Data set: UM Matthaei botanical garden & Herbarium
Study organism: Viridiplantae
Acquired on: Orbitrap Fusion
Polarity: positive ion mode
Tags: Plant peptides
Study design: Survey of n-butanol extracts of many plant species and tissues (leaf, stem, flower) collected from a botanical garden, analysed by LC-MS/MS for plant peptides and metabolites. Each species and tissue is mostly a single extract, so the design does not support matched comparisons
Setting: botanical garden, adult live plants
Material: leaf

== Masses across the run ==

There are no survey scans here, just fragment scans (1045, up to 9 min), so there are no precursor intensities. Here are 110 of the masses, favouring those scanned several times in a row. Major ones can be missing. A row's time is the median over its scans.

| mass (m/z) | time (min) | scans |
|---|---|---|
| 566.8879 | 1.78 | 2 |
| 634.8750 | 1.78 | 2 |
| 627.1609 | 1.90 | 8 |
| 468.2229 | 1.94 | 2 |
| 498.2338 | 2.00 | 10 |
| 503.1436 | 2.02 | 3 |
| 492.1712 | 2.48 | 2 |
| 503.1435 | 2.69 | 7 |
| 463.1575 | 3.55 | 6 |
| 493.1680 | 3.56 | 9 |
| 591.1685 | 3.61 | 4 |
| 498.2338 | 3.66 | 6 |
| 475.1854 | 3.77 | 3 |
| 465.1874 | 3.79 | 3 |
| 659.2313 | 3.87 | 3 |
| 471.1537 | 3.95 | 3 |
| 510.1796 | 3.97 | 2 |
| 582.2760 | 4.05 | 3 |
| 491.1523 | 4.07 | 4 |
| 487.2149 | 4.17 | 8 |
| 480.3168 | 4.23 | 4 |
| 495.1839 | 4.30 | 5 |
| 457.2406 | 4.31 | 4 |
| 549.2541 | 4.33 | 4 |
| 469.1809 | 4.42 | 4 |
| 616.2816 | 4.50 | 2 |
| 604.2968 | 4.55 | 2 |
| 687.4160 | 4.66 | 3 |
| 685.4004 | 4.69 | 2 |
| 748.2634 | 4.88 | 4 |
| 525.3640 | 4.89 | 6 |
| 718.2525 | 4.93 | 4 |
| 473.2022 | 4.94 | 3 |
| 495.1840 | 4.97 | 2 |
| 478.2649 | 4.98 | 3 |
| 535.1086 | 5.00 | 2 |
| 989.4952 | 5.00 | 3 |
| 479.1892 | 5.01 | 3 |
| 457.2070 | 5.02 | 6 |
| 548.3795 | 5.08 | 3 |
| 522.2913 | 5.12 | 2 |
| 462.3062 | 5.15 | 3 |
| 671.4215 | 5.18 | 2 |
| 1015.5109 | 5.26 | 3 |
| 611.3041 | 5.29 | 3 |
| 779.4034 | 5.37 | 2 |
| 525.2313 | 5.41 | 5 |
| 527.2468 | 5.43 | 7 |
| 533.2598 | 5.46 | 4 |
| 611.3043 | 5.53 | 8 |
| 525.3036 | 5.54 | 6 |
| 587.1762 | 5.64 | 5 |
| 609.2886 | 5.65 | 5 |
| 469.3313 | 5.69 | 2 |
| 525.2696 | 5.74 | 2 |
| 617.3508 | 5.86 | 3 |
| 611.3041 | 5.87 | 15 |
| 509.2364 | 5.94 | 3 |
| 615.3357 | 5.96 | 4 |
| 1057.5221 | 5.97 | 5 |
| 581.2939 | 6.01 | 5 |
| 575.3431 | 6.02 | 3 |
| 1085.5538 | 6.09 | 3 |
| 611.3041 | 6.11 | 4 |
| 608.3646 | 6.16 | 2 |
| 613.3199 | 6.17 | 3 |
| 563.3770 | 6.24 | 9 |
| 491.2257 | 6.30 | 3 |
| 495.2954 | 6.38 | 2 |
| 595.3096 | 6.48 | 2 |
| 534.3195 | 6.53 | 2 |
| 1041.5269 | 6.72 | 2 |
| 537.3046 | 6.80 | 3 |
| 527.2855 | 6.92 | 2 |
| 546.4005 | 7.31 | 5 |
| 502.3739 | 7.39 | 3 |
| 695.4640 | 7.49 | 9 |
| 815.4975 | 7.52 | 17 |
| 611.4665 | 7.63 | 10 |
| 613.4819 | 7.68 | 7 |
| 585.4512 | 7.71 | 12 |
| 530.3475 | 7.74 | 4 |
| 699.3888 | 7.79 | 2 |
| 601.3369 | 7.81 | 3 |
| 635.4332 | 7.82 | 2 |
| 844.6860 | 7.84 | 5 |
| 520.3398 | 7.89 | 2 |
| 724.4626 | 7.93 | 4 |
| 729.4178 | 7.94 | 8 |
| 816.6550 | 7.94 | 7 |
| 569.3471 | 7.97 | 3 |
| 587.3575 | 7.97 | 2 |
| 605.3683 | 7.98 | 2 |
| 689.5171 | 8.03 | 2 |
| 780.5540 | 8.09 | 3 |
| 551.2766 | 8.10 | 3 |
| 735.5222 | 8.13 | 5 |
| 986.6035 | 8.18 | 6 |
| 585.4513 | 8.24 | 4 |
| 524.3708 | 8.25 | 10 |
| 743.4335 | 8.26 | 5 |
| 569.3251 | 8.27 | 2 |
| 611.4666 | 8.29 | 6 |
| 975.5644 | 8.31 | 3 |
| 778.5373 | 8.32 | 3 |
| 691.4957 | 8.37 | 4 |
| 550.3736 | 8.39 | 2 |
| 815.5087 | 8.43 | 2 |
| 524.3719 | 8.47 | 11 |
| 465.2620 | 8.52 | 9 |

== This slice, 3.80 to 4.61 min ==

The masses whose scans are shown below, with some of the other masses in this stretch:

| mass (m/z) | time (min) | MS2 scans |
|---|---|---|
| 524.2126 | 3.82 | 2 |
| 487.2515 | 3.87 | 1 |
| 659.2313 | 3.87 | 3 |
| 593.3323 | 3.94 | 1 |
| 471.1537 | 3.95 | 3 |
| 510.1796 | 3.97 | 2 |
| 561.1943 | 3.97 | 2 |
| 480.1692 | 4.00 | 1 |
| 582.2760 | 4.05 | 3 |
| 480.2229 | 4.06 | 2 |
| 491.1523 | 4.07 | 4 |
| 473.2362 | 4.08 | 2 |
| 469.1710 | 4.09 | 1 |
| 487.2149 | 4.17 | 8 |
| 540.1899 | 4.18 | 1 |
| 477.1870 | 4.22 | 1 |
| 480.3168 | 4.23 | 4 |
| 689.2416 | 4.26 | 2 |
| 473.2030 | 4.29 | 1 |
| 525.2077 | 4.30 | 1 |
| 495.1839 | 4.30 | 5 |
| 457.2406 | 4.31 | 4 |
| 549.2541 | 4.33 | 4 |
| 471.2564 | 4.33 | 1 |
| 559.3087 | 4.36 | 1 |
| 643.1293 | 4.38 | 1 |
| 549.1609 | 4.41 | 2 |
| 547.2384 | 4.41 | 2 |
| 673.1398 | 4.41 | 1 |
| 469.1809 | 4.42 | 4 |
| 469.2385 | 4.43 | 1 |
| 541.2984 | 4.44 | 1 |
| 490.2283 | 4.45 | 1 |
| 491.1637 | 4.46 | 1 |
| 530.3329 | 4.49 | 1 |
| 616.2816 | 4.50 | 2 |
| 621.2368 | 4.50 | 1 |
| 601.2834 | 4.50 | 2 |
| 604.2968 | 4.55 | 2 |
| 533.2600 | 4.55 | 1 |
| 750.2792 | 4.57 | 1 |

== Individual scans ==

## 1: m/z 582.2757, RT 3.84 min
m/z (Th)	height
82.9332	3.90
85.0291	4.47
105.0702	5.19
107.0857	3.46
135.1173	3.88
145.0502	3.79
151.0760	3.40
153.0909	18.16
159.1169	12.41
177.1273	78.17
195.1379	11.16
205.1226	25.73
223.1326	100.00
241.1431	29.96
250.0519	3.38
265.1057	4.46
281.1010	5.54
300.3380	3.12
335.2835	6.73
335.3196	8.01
Ion C25H44NO14+, likely [M+NH4]+ of C25H40O14; structure open.

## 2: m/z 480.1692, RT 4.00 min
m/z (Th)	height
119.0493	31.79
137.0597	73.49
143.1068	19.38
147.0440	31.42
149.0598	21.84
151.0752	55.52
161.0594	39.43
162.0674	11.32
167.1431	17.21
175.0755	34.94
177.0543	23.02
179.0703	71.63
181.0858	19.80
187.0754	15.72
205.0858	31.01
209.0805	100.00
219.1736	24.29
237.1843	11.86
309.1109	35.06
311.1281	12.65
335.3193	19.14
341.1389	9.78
Ion C19H30NO13+, likely [M+NH4]+ of C19H26O13; structure open. A better scan would help confirm this.

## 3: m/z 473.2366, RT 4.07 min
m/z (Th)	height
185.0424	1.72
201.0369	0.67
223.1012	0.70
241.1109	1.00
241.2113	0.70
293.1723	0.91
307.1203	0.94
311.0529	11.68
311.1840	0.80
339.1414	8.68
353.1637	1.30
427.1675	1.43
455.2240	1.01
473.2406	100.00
Ion formula C21H38NaO10+; adduct and structure open. A better scan would help confirm this.

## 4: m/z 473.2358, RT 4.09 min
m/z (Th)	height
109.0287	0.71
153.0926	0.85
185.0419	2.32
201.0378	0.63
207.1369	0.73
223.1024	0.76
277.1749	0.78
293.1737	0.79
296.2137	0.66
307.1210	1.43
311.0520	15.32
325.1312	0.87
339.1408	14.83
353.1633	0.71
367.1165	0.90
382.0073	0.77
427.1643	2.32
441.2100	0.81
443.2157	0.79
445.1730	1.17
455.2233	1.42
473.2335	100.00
Ranked ion formulas (unconfirmed): C25H31F2N4O3+ 0.15. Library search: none.

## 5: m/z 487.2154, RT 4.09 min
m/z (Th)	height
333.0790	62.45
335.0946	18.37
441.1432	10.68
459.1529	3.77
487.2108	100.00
Ranked ion formulas (unconfirmed): C21H36NaO11+ 0.23. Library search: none.

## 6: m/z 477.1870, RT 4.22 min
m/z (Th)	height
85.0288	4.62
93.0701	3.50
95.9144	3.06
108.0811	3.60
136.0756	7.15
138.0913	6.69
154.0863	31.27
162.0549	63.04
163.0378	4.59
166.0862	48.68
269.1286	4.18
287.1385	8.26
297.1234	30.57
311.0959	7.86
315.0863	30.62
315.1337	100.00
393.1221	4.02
Losses from the precursor: C6H12O6 to 297.1234. Ranked ion formulas (unconfirmed): C23H29N2O9+ 0.57. Top candidate: [M+H]+ of C23H28N2O9. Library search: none.

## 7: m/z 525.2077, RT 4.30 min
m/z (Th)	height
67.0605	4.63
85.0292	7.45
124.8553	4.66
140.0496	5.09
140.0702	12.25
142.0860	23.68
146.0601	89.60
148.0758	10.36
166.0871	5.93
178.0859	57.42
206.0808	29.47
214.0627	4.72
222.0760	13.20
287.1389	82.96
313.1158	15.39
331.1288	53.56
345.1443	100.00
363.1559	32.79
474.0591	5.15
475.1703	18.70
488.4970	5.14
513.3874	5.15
Losses from the precursor: C6H10O5 to 363.1559, C6H12O6 to 345.1443. By mass alone: 85.0292 C4H5O2+. No confident formula. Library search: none.

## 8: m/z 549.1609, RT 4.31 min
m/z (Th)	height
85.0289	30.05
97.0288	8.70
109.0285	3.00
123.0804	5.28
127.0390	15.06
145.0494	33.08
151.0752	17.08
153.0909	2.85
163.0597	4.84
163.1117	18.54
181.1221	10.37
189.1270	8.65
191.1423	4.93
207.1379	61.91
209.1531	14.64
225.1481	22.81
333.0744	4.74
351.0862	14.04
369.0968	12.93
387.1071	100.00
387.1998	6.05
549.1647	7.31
Ion C26H29O13+, likely [M+H]+ of C26H28O13; structure open. Likely class: Flavonoids. A better scan would help confirm this.
Candidates for C26H28O13 [M+H]+, with the chance of each:
Chrysin 6-C-arabinoside 8-C-glucoside, O=c1cc(-c2ccccc2)oc2c(C3OC(CO)C(O)C(O)C3O)c(O)c(C3OCC(O)C(O)C3O)c(O)c12: 9%
Chrysin 6-C-glucoside 8-C-arabinoside, O=c1cc(-c2ccccc2)oc2c(C3OCC(O)C(O)C3O)c(O)c(C3OC(CO)C(O)C(O)C3O)c(O)c12: 9%
O=c1cc(-c2ccccc2)oc2c(C3OC(CO)C(O)C3O)c(O)c(C3OC(CO)C(O)C(O)C3O)c(O)c12: 5%
O=c1cc(-c2ccccc2)oc2c(C3OC(CO)C(O)C(O)C3O)c(O)c(C3OC(CO)C(O)C3O)c(O)c12: 5%
none of these: 72%

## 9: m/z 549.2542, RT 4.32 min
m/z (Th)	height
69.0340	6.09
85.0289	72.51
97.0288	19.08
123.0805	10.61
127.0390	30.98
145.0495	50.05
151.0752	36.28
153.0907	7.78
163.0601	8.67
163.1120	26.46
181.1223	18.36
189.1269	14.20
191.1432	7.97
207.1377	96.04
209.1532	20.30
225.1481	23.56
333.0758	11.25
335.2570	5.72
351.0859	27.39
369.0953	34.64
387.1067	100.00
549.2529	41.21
Losses from the precursor: C12H20O10 to 225.1481. Ion formula C25H41O13+; adduct and structure open.

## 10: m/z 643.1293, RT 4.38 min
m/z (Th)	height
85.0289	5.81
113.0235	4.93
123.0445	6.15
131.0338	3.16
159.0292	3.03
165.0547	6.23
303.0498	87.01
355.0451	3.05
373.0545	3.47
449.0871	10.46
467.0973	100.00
Ion C30H27O16+, likely [M+H]+ of C30H26O16; structure open.

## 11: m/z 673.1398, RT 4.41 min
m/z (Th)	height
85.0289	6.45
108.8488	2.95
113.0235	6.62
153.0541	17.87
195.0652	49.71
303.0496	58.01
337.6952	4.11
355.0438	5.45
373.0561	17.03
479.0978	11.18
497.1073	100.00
Ion formula probably C29H30NaO17+. This ion alone may not settle the call.

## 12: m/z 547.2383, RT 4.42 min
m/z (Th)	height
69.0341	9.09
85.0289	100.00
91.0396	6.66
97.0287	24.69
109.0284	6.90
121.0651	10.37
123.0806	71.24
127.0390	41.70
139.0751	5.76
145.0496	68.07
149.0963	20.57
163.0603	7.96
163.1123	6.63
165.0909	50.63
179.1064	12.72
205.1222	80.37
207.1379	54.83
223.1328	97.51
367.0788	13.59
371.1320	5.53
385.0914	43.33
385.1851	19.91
Ion formula C25H39O13+; adduct and structure open.

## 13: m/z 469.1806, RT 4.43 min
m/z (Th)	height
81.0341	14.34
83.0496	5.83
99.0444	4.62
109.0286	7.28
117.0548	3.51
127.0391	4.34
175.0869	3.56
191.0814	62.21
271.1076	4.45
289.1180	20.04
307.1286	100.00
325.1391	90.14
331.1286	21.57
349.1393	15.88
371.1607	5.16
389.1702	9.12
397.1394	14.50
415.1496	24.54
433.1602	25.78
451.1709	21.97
Losses from the precursor: H2O to 451.1709, 2 H2O to 433.1602, 3 H2O to 415.1496, C6H10O5 to 307.1286. Ion formula probably C21H29N2O10+.

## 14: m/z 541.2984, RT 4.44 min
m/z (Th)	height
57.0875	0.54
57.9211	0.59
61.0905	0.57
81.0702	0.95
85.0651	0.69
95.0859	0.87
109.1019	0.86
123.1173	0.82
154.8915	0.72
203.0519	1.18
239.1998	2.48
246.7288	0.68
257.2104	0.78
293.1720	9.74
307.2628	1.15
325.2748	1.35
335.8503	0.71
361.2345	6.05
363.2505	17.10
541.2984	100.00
Ion C26H46NaO10+, likely [M+Na]+ of C26H46O10; structure open.

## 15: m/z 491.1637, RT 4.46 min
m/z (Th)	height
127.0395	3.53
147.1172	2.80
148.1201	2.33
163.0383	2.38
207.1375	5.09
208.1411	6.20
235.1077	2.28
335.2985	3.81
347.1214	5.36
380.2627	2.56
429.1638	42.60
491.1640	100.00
Ion formula probably C21H28N2NaO10+. This ion alone may not settle the call.

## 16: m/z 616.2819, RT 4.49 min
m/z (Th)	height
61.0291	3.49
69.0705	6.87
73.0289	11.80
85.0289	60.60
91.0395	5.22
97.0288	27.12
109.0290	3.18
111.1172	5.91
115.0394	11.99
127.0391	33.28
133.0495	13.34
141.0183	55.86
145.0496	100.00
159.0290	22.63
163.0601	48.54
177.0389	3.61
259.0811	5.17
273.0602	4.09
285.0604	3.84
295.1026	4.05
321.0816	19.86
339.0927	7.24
Ion C25H46NO16+, likely [M+NH4]+ of C25H42O16; structure open.

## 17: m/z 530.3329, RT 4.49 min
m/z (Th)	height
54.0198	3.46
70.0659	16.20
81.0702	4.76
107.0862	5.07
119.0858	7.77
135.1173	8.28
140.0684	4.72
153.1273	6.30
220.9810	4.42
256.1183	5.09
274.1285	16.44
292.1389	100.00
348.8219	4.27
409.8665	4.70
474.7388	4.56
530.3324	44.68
By mass alone: 135.1173 C10H15+, 119.0858 C9H11+, 107.0862 C8H11+, 70.0659 C4H8N+. Commonly read as 70.0659 (proline immonium), though other structures fit. Ranked ion formulas (unconfirmed): C27H48NO9+ 0.75. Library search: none.

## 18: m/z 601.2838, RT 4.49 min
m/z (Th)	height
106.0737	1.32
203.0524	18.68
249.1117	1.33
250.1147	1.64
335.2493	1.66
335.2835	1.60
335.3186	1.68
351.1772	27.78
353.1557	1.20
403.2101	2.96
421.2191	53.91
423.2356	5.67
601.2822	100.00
Ion formula C27H46NaO13+; adduct and structure open. A better scan would help confirm this.

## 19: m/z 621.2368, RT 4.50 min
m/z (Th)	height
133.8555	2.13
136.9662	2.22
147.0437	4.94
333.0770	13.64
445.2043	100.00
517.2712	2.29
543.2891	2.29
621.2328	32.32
Elutes with scan 16, and together they fit one molecule, C25H42O16, as [M+NH4]+ there and [M+Na]+ here. Going by this scan only: Ion formula probably C27H41O16+. A better scan would help confirm this.

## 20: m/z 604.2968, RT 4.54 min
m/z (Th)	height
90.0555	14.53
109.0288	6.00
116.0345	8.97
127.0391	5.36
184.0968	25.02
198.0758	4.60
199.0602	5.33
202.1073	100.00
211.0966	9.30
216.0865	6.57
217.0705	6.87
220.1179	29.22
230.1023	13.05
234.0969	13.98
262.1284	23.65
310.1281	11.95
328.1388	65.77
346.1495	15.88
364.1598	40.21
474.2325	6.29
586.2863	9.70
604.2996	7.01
Ion formula probably C28H46NO13+.

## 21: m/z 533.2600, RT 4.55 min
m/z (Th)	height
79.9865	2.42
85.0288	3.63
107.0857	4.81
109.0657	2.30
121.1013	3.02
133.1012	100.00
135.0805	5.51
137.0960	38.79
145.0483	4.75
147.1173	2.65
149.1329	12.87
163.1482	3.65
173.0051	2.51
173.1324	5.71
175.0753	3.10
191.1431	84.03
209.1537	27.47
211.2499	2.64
Losses from the precursor: C12H20O10 to 209.1537. Tentatively CC1=CC(=O)CC(C)(C)C1C=CC(C)OC1OC(CO)C(O)C(O)C1OC1OC(CO)C(O)C(O)C1O or a related isomer (C25H40O12, [M+H]+). Likely class: Fatty Acyls.
Candidates for C25H40O12 [M+H]+, with the chance of each:
CC1=CC(=O)CC(C)(C)C1C=CC(C)OC1OC(CO)C(O)C(O)C1OC1OC(CO)C(O)C(O)C1O: 12%
CC1=CC(=O)CC(C)(C)C1C=CC(C)OC1OC(COC2OC(CO)C(O)C(O)C2O)C(O)C(O)C1O: 11%
none of these: 77%

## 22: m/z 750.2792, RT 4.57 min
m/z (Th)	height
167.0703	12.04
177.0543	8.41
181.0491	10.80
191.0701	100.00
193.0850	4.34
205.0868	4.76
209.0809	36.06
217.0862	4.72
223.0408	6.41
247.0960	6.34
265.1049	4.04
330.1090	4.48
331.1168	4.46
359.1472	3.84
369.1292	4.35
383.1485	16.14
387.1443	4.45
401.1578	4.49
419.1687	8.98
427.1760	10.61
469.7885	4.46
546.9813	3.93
Ion formula C32H48NO19+; adduct and structure open. A better scan would help confirm this.

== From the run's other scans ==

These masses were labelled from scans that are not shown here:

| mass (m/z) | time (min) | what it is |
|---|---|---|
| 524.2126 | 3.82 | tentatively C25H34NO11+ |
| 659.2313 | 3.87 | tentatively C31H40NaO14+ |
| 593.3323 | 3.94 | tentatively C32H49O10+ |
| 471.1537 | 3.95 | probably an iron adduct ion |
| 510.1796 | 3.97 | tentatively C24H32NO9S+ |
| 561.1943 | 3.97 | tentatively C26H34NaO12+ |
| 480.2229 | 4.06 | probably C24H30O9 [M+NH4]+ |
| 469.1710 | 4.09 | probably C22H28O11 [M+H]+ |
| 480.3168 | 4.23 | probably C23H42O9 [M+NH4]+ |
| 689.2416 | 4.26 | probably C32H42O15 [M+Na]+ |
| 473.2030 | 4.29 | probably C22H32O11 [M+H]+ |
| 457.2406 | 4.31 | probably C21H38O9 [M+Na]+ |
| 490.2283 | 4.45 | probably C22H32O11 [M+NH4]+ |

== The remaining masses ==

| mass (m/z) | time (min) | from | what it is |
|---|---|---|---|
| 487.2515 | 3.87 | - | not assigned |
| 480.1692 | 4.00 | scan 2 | probably C19H26O13 [M+NH4]+ |
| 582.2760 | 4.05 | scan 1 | probably C25H40O14 [M+NH4]+ |
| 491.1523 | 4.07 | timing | probably [M+Na]+ of the molecule that gives 469.1710 (C22H28O11) |
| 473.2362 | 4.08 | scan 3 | probably C21H38NaO10+ |
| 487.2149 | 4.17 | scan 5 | not assigned |
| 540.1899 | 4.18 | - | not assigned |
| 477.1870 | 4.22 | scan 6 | not assigned |
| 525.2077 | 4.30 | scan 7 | not assigned |
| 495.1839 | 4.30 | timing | probably [M+Na]+ of the molecule that gives 473.2030 (C22H32O11) |
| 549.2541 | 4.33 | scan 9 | probably C25H41O13+ |
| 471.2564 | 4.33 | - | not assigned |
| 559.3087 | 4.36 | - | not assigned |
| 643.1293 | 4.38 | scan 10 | probably C30H26O16 [M+H]+ |
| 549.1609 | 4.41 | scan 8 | probably C26H28O13 [M+H]+ |
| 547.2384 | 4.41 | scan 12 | C25H39O13+ |
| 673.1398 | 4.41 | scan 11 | tentatively C29H30NaO17+ |
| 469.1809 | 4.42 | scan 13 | tentatively C21H29N2O10+ |
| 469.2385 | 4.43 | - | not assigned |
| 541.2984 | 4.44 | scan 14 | probably C26H46O10 [M+Na]+ |
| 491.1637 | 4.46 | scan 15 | tentatively C21H28N2NaO10+ |
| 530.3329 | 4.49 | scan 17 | not assigned |
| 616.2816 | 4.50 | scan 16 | probably C25H42O16 [M+NH4]+ |
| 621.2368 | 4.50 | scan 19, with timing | tentatively C27H41O16+, though it may just be [M+Na]+ of the molecule that gives 616.2816 (C25H42O16) |
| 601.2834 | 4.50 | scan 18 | probably C27H46NaO13+ |
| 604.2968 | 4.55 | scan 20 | tentatively C28H46NO13+ |
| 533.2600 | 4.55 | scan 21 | tentatively CC1=CC(=O)CC(C)(C)C1C=CC(C)OC1OC(CO)C(O)C(O)C1OC1OC(CO)C(O)C(O)C1O or an isomer, C25H40O12 [M+H]+ |
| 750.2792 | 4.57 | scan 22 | probably C32H48NO19+ |

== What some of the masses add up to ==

- At 4.09 min, 2 masses probably come from one molecule, C22H28O11: 469.1710 [M+H]+ and 491.1523 [M+Na]+.
- At 4.29 min, 2 masses probably come from one molecule, C22H32O11: 473.2030 [M+H]+ and 495.1839 [M+Na]+.